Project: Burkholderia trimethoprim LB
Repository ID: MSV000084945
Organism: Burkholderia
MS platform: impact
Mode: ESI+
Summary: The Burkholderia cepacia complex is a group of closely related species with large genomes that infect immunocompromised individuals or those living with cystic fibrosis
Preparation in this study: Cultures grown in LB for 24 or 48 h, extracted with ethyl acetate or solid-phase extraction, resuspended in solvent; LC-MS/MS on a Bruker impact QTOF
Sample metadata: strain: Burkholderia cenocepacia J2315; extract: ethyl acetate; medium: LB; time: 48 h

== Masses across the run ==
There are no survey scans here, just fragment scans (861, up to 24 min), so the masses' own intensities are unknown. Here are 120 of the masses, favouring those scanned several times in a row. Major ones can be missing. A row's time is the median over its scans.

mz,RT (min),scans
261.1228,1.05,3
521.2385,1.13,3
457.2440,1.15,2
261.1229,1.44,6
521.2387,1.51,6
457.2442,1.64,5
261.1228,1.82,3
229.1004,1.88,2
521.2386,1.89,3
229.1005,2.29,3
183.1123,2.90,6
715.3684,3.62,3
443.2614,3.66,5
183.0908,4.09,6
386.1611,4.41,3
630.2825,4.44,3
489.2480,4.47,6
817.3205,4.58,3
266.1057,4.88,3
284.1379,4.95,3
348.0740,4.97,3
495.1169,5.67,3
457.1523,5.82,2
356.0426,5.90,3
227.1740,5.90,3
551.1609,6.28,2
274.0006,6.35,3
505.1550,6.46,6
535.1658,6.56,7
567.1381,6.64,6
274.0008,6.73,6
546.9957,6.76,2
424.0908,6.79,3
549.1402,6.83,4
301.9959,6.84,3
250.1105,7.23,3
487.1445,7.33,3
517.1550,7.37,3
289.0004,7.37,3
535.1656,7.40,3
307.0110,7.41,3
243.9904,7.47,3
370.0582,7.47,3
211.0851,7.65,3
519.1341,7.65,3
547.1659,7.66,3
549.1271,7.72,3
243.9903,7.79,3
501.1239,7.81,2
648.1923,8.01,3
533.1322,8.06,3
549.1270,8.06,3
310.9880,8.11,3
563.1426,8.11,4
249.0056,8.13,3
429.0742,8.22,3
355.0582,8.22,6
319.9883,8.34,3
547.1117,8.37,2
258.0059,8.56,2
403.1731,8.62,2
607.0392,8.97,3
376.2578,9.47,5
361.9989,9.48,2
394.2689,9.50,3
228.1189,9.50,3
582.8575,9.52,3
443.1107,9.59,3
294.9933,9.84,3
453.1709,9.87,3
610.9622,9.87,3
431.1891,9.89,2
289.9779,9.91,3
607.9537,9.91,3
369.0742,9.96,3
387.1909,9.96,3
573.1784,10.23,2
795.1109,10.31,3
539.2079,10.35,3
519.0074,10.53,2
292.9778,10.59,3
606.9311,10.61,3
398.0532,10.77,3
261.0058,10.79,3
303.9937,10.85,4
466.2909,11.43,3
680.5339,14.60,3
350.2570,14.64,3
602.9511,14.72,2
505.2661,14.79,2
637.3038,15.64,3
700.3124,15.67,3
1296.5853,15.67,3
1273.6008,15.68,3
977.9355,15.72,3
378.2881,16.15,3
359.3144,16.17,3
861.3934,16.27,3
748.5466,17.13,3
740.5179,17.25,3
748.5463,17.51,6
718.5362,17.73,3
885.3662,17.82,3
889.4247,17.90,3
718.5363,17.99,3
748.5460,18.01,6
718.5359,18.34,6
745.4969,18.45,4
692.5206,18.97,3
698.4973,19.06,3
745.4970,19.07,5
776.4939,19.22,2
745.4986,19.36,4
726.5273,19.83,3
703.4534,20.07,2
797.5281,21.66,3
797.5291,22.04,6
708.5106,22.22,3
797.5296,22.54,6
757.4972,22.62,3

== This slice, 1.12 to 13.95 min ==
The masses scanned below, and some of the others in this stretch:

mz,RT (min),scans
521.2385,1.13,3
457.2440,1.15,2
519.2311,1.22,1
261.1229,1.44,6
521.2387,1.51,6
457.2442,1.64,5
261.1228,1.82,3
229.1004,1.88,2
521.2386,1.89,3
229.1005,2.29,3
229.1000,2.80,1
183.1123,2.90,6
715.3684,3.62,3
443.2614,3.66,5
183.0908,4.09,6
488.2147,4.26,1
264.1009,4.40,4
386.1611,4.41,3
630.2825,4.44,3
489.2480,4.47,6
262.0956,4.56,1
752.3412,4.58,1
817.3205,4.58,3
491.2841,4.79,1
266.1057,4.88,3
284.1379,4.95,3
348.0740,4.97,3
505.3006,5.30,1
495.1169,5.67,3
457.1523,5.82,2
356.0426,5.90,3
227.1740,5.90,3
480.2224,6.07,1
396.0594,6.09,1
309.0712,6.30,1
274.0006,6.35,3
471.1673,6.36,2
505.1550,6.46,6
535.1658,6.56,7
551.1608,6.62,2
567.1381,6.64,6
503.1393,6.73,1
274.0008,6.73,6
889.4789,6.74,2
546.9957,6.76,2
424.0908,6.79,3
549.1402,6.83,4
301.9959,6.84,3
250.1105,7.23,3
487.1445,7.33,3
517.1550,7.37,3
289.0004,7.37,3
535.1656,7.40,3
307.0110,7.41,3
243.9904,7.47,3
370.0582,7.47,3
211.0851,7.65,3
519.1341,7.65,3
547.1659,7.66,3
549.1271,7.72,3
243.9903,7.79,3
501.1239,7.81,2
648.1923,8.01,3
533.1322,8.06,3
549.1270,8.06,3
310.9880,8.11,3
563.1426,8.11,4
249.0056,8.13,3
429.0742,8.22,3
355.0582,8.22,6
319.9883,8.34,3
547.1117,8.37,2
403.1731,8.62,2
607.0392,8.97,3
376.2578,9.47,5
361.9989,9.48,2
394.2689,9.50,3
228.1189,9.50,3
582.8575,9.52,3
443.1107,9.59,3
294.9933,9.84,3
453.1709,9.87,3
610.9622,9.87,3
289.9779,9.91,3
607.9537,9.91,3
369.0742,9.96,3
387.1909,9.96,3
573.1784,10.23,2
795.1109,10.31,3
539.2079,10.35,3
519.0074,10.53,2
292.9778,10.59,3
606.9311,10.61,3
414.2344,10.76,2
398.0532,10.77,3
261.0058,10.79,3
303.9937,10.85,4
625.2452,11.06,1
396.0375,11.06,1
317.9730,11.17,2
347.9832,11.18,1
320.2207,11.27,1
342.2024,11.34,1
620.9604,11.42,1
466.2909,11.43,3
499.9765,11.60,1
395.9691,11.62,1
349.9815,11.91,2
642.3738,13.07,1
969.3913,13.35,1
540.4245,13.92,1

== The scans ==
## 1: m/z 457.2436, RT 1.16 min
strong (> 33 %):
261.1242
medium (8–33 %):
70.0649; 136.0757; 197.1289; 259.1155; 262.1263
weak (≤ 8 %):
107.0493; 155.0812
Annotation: [M+H]+ of C24H32N4O5; a weak lead is Mabetailiamide, CC(C)C1NC(=O)C2CCCN2C(=O)C(Cc2ccc(O)cc2)NC(=O)C2CCCN2C1=O or something close to it. (p = 0.60) Likely class: Carboxylic acids and derivatives.

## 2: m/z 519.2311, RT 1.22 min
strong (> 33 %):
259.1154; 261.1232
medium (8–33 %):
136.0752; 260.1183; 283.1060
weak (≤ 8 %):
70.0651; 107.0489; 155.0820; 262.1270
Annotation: Formula candidates: C26H35N2O9+ 0.09. Fragments with one fitting formula: 70.0651 C4H8N+.

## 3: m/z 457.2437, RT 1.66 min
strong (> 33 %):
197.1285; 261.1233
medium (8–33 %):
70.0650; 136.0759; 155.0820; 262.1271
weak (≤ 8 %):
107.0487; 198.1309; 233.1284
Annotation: [M+H]+ of C24H32N4O5; a weak lead is Mabetailiamide, CC(C)C1NC(=O)C2CCCN2C(=O)C(Cc2ccc(O)cc2)NC(=O)C2CCCN2C1=O or something close to it. (p = 0.60) Likely class: Carboxylic acids and derivatives.

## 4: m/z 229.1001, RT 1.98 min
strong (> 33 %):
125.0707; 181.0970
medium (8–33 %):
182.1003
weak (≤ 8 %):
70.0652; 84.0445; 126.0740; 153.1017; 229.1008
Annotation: [M+H]+ of C10H16N2O2S; a weak lead is cyclo(methionylpropyl), CSCCC1NC(=O)C2CCCN2C1=O or something close to it. (p = 0.60)

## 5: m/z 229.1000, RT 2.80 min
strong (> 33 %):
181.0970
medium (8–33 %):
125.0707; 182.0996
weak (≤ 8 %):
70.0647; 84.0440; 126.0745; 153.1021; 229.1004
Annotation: [M+H]+ of C10H16N2O2S; a weak lead is cyclo(methionylpropyl), CSCCC1NC(=O)C2CCCN2C1=O or something close to it. (p = 0.60)

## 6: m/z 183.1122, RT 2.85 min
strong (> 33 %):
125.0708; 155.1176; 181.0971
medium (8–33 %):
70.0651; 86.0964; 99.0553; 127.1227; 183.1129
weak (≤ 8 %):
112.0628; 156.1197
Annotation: Ion C9H15N2O2+, likely [M+H]+ of C9H14N2O2; structure open. (p = 0.90)

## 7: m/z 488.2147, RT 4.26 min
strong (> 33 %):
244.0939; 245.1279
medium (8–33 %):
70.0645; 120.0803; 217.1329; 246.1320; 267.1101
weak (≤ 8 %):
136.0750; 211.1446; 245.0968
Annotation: Fragments with one fitting formula: 120.0803 C8H10N+, 70.0645 C4H8N+.

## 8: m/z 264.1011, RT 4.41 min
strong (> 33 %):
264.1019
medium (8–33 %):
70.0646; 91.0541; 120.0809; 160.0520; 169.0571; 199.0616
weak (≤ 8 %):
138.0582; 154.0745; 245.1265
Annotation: Best ion formula, uncertain: C17H14NO2+. A better scan would help confirm this.

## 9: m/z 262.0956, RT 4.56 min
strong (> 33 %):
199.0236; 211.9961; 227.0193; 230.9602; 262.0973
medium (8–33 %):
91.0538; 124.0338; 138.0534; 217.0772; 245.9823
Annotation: The ion is C16H12N3O+. A better scan would help confirm this. Some main peaks are unassigned, so the spectrum may be mixed.

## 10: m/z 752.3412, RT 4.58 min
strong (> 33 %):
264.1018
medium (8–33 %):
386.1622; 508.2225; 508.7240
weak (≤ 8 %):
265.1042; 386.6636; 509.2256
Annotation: Best ion formula, uncertain: C35H51N7NaO8S+. This ion alone may not settle the call. (p = 0.66)

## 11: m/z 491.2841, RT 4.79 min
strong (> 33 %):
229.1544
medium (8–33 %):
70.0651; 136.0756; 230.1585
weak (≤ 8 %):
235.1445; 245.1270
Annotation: [M+H]+ of C25H38N4O6; a weak lead is tyrosyl-l-valyl-l-prolyl-l-leucine, CC(C)CC(NC(=O)C1CCCN1C(=O)C(NC(=O)C(N)Cc1ccc(O)cc1)C(C)C)C(=O)O or something close to it. (p = 0.52).
Candidates for C25H38N4O6 [M+H]+, with the chance of each:
tyrosyl-l-valyl-l-prolyl-l-leucine, CC(C)CC(NC(=O)C1CCCN1C(=O)C(NC(=O)C(N)Cc1ccc(O)cc1)C(C)C)C(=O)O: 44%
CCC(C)C(NC(=O)C1CCCN1C(=O)C(NC(=O)C(N)Cc1ccc(O)cc1)C(C)C)C(=O)O (in silico): 4%
something else: 52%

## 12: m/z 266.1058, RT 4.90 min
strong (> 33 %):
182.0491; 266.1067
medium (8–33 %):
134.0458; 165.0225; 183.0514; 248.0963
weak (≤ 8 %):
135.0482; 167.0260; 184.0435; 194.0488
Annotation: Likely CSc1nc(NCC=C(C)CO)c2[nH]cnc2n1 (C11H15N5OS, [M+H]+). (p = 0.73). Likely class: Imidazopyrimidines.
Candidates for C11H15N5OS [M+H]+, with the chance of each:
CSc1nc(NCC=C(C)CO)c2[nH]cnc2n1: 73%
something else: 27%

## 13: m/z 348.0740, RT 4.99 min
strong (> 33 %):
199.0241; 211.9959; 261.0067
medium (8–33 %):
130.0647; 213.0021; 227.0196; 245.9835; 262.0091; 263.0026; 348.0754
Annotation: Best ion formula, uncertain: C14H22NO3S3+. (p = 0.87)

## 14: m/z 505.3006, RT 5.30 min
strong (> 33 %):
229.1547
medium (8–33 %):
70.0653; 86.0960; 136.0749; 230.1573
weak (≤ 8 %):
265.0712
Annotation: [M+H]+ of C26H40N4O6; a weak lead is CCC(C)C(NC(=O)C1CCCN1C(=O)C(NC(=O)C(N)Cc1ccc(O)cc1)C(C)CC)C(=O)O or something close to it. (p = 0.53)

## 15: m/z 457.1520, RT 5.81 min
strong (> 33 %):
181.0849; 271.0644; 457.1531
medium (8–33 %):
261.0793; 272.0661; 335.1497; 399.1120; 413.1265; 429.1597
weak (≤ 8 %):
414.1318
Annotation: Ion C22H25N4O5S+, likely [M+H]+ of C22H24N4O5S; structure open. (p = 0.86)

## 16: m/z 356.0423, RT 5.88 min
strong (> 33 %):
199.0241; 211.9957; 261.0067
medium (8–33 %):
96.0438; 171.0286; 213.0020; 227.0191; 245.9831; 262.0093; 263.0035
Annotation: Formula candidates: C14H14NO8S+ 0.50. The first would be C14H13NO8S as [M+H]+.

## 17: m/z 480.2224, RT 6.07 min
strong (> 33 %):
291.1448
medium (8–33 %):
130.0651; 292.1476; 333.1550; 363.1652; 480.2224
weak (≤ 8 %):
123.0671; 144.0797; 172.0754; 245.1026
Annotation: Formula candidates: C25H38NO4S2+ 0.23. Fragments with one fitting formula: 130.0651 C9H8N+.

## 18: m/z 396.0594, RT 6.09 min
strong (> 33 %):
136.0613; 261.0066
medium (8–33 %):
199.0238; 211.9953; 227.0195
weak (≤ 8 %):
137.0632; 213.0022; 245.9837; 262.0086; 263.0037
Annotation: Unknown.

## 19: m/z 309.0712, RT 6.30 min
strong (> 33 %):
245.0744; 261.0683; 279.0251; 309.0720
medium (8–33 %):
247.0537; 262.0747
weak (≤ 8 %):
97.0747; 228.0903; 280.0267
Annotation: Formula candidates: C14H17N2O2S2+ 0.65. The first would be C14H16N2O2S2 as [M+H]+. Precursor loses CH4S to 261.0683.

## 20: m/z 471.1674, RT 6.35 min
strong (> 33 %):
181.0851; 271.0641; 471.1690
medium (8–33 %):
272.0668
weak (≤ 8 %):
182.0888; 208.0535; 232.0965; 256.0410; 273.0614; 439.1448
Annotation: Best ion formula, uncertain: C23H27N4O5S+. (p = 0.69)

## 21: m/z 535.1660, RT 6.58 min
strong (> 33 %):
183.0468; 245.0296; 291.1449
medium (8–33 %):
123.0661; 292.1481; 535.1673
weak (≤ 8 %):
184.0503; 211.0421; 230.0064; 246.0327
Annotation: Best ion formula, uncertain: C24H31N4O6S2+. This ion alone may not settle the call. (p = 0.55)

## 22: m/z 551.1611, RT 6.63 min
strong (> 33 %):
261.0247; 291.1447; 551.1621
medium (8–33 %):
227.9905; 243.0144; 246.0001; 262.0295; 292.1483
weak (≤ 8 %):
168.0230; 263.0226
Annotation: Formula candidates: C19H35O16S+ 0.26.

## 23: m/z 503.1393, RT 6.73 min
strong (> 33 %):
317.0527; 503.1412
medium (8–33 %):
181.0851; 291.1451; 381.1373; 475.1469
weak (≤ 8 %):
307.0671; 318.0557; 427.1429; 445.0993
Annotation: Ion C23H27N4O5S2+, likely [M+H]+ of C23H26N4O5S2; structure open. (p = 0.73)

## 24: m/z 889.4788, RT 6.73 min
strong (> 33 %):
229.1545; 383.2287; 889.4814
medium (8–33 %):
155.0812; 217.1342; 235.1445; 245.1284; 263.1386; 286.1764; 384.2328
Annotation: [M+H]+ of C46H64N8O10; a weak lead is CCC(C)C(NC(=O)C1CCCN1C(=O)CNC(=O)C1CCCN1C(=O)C(Cc1ccccc1)NC(=O)C1CCCN1C(=O)C(Cc1ccc(O)cc1)NC(=O)C(N)C(C)C)C(=O)O or something close to it. (p = 0.51). Likely class: Carboxylic acids and derivatives.
Candidates for C46H64N8O10 [M+H]+, with the chance of each:
CCC(C)C(NC(=O)C1CCCN1C(=O)CNC(=O)C1CCCN1C(=O)C(Cc1ccccc1)NC(=O)C1CCCN1C(=O)C(Cc1ccc(O)cc1)NC(=O)C(N)C(C)C)C(=O)O: 37%
CCC(C)C(NC(=O)C1CCCN1C(=O)CNC(=O)C1CCCN1C(=O)C(Cc1ccccc1)NC(=O)C1CCCN1C(=O)C(NC(=O)C(N)Cc1ccc(O)cc1)C(C)C)C(=O)O (in silico): 3%
something else: 60%

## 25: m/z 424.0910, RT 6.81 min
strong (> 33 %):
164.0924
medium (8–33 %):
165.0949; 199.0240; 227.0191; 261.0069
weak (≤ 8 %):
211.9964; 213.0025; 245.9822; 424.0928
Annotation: Formula candidates: C15H22NO11S+ 0.13.

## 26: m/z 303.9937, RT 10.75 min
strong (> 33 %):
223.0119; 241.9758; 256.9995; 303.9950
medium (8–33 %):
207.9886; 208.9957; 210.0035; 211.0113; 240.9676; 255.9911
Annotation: Formula candidates: C10H10NO6S2+ 0.70. The first would be C10H9NO6S2 as [M+H]+. Precursor loses CH4S to 255.9911.

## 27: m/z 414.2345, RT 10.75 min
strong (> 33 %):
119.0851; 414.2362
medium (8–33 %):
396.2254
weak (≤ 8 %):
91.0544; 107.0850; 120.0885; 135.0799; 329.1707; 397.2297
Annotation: Ion C21H33N3NaO4+, likely [M+Na]+ of C21H33N3O4; structure open. (p = 0.83) Likely class: Benzene and substituted derivatives. This ion alone may not settle the call.

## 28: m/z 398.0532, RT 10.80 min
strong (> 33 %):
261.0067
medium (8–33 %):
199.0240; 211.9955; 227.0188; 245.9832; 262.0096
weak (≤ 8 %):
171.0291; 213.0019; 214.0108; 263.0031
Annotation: Formula candidates: C16H16NO9S+ 0.50.

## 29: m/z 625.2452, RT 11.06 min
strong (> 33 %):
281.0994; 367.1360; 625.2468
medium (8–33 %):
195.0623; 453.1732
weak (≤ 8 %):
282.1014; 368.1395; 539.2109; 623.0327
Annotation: [M+Na]+ of C28H42O14; best candidate, uncertain: CC1CC(=O)OC(C)CC(=O)OC(C)CC(=O)OC(C)CC(=O)OC(C)CC(=O)OC(C)CC(=O)OC(C)CC(=O)O1. (p = 0.59). Likely class: Carboxylic acids and derivatives.
Candidates for C28H42O14 [M+Na]+, with the chance of each:
CC1CC(=O)OC(C)CC(=O)OC(C)CC(=O)OC(C)CC(=O)OC(C)CC(=O)OC(C)CC(=O)OC(C)CC(=O)O1: 59%
CCC1OC(=O)C(CC)OC(=O)C(CC)OC(=O)C(CC)OC(=O)C(CC)OC(=O)C(CC)OC(=O)C(CC)OC1=O: 6%
something else: 35%

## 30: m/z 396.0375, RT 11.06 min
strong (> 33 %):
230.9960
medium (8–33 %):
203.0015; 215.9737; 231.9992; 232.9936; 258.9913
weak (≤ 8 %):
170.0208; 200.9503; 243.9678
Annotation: Formula candidates: C12H14NO14+ 0.12.

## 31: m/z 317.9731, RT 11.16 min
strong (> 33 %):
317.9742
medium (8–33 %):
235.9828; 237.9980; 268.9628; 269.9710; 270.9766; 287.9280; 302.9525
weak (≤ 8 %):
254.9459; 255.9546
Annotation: Reads as inorganic or metal-containing ion. (p = 0.80)

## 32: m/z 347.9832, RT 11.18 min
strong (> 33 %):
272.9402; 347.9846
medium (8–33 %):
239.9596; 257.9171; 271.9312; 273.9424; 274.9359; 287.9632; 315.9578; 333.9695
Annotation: Reads as inorganic or metal-containing ion. (p = 0.80)

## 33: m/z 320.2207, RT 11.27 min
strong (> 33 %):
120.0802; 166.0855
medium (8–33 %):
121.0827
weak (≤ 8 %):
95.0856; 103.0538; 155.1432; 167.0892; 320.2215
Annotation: Neutral formula C19H29NO3 ([M+H]+); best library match Phe-C10:0, SMILES CCCCCCCCCC(=O)NC(Cc1ccccc1)C(=O)O.

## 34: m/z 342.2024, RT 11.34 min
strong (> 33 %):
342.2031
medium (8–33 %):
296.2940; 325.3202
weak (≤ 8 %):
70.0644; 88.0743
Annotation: Comes out with scan 33, and the two masses fit one molecule, C19H29NO3, as [M+H]+ there and [M+Na]+ here. That would make the ion C19H29NNaO3+.

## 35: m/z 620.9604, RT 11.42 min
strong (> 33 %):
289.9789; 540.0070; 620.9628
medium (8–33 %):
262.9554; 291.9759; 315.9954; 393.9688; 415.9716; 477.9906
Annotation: Reads as inorganic or metal-containing ion. A better scan would help confirm this. (p = 0.78)

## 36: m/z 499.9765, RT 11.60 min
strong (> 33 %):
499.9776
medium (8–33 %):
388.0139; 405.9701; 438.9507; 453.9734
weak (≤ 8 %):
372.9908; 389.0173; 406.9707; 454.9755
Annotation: Reads as inorganic or metal-containing ion. (p = 0.80)

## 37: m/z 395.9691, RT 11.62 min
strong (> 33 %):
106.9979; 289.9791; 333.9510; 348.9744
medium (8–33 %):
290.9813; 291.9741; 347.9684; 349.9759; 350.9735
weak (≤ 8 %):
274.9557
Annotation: Reads as inorganic or metal-containing ion. (p = 0.80)

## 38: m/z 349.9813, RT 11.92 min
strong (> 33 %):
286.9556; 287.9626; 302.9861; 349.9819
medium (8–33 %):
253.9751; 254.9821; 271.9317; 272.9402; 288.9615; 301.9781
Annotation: Reads as inorganic or metal-containing ion. (p = 0.80)

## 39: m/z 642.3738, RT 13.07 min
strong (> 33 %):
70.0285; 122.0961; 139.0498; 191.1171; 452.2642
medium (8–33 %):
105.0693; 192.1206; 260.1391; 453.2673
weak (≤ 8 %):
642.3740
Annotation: Fragments with one fitting formula: 122.0961 C8H12N+, 105.0693 C8H9+, 70.0285 C3H4NO+.

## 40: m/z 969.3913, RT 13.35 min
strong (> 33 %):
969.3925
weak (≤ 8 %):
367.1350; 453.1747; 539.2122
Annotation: Ion C44H66NaO22+, likely [M+Na]+ of C44H66O22; structure open. A better scan would help confirm this. (p = 0.78).
Candidates for C44H66O22 [M+Na]+, with the chance of each:
CC1CC(=O)OC(C)CC(=O)OC(C)CC(=O)OC(C)CC(=O)OC(C)CC(=O)OC(C)CC(=O)OC(C)CC(=O)OC(C)CC(=O)OC(C)CC(=O)OC(C)CC(=O)OC(C)CC(=O)O1 (in silico): 13%
something else: 87%

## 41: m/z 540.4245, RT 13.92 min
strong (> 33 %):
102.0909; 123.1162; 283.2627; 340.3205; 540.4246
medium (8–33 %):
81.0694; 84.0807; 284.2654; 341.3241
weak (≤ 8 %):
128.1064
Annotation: Ion C31H58NO6+, likely [M+H]+ of C31H57NO6; structure open. (p = 0.79). Likely class: Fatty Acyls.
Candidates for C31H57NO6 [M+H]+, with the chance of each:
CCCCCCCCCCCCCCCC(=O)OCCN1C(C)(C)CC(OC(=O)CCC(=O)O)CC1(C)C (in silico): 23%
something else: 77%

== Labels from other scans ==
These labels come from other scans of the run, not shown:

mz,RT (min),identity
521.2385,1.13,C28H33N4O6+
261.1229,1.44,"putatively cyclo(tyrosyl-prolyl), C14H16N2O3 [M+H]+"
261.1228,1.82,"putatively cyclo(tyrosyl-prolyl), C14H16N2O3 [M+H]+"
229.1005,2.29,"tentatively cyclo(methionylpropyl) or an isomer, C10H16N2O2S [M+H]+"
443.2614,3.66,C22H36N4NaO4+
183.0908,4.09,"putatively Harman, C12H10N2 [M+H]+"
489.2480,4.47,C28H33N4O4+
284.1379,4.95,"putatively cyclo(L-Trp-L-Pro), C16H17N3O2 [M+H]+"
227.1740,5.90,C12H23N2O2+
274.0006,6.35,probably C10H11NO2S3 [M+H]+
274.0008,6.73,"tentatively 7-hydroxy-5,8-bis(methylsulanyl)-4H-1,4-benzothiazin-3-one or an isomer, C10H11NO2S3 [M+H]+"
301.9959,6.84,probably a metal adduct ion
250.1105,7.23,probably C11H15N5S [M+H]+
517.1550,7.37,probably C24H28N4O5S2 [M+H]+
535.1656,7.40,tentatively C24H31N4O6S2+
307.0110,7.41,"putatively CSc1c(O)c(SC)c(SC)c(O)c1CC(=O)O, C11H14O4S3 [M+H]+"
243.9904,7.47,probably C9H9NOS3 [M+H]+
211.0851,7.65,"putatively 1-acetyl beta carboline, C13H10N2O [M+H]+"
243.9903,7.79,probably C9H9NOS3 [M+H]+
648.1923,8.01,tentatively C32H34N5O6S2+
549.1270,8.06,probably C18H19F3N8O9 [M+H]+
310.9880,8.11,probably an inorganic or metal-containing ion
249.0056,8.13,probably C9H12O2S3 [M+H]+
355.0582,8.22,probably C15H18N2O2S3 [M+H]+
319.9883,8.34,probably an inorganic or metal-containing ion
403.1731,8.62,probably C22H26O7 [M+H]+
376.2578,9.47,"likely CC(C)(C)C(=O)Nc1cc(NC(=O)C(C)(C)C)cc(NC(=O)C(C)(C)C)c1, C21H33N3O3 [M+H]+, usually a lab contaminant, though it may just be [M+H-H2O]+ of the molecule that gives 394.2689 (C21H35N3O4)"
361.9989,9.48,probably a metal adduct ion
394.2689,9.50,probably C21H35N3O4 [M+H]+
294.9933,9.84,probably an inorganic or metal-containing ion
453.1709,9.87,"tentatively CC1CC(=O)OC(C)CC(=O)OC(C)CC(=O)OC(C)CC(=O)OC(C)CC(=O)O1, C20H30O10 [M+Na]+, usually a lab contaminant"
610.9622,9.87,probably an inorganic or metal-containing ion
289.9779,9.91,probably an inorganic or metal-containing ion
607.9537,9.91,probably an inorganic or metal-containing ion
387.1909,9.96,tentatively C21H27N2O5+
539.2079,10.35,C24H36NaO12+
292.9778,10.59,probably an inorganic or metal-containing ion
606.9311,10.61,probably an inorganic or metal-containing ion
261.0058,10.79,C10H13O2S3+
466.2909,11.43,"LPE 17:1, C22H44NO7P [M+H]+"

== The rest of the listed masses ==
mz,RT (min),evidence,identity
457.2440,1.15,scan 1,"tentatively Mabetailiamide or an isomer, C24H32N4O5 [M+H]+"
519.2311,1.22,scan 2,unlabelled
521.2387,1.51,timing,probably [2M+H]+ of the molecule that gives 261.1229 (putatively cyclo(tyrosyl-prolyl))
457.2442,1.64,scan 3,"tentatively Mabetailiamide or an isomer, C24H32N4O5 [M+H]+"
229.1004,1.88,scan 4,"tentatively cyclo(methionylpropyl) or an isomer, C10H16N2O2S [M+H]+"
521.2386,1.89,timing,probably [2M+H]+ of the molecule that gives 261.1228 (putatively cyclo(tyrosyl-prolyl))
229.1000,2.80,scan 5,"tentatively cyclo(methionylpropyl) or an isomer, C10H16N2O2S [M+H]+"
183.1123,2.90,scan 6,probably C9H14N2O2 [M+H]+
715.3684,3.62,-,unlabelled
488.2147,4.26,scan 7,unlabelled
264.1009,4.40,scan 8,tentatively C17H14NO2+
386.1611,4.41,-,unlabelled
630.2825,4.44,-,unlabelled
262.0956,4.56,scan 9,probably C16H12N3O+ (the spectrum may be mixed)
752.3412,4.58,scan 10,tentatively C35H51N7NaO8S+
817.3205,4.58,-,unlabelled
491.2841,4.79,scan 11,"tentatively tyrosyl-l-valyl-l-prolyl-l-leucine or an isomer, C25H38N4O6 [M+H]+"
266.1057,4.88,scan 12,"likely CSc1nc(NCC=C(C)CO)c2[nH]cnc2n1, C11H15N5OS [M+H]+"
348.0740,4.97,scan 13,tentatively C14H22NO3S3+
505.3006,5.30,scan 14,"tentatively CCC(C)C(NC(=O)C1CCCN1C(=O)C(NC(=O)C(N)Cc1ccc(O)cc1)C(C)CC)C(=O)O or an isomer, C26H40N4O6 [M+H]+"
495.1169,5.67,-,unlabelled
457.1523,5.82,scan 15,probably C22H24N4O5S [M+H]+
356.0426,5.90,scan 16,unlabelled
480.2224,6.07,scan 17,unlabelled
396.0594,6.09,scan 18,unlabelled
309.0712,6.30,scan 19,unlabelled
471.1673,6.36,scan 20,tentatively C23H27N4O5S+
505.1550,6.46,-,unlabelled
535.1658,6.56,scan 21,tentatively C24H31N4O6S2+
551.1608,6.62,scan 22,unlabelled
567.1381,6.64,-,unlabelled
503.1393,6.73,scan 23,probably C23H26N4O5S2 [M+H]+
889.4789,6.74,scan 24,"tentatively CCC(C)C(NC(=O)C1CCCN1C(=O)CNC(=O)C1CCCN1C(=O)C(Cc1ccccc1)NC(=O)C1CCCN1C(=O)C(Cc1ccc(O)cc1)NC(=O)C(N)C(C)C)C(=O)O or an isomer, C46H64N8O10 [M+H]+"
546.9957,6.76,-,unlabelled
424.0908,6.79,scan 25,unlabelled
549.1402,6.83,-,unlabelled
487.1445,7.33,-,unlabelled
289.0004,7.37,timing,probably [M+H-H2O]+ of the molecule that gives 307.0110 (putatively CSc1c(O)c(SC)c(SC)c(O)c1CC(=O)O)
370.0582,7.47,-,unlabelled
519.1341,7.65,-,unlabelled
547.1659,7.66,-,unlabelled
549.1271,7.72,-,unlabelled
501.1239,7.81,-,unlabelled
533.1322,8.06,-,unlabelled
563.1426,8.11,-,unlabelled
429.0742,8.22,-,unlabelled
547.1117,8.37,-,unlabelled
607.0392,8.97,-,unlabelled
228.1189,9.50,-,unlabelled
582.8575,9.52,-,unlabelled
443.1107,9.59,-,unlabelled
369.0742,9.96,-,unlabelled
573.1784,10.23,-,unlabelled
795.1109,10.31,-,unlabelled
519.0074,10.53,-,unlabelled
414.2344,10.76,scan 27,probably C21H33N3O4 [M+Na]+
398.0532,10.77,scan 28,unlabelled
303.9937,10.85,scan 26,unlabelled
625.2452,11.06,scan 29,"tentatively CC1CC(=O)OC(C)CC(=O)OC(C)CC(=O)OC(C)CC(=O)OC(C)CC(=O)OC(C)CC(=O)OC(C)CC(=O)O1, C28H42O14 [M+Na]+, usually a lab contaminant"
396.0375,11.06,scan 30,unlabelled
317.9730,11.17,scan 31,probably an inorganic or metal-containing ion
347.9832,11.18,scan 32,probably an inorganic or metal-containing ion
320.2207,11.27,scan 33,"putatively Phe-C10:0, C19H29NO3 [M+H]+"
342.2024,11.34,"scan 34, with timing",probably [M+Na]+ of the molecule that gives 320.2207 (putatively Phe-C10:0)
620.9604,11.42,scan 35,probably an inorganic or metal-containing ion
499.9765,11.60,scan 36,probably an inorganic or metal-containing ion
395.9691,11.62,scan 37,probably an inorganic or metal-containing ion
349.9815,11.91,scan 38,probably an inorganic or metal-containing ion
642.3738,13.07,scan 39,unlabelled
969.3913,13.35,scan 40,probably C44H66O22 [M+Na]+
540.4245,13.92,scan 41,probably C31H57NO6 [M+H]+

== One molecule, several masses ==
- At 1.44 min, 2 masses probably come from one molecule, putatively cyclo(tyrosyl-prolyl) (C14H16N2O3): 261.1229 [M+H]+ and 521.2387 [2M+H]+.
- At 1.82 min, 2 masses probably come from one molecule, putatively cyclo(tyrosyl-prolyl) (C14H16N2O3): 261.1228 [M+H]+ and 521.2386 [2M+H]+.
- At 7.41 min, 2 masses probably come from one molecule, putatively CSc1c(O)c(SC)c(SC)c(O)c1CC(=O)O (C11H14O4S3): 307.0110 [M+H]+ and 289.0004 [M+H-H2O]+.
- At 11.27 min, 2 masses probably come from one molecule, putatively Phe-C10:0 (C19H29NO3): 320.2207 [M+H]+ and 342.2024 [M+Na]+.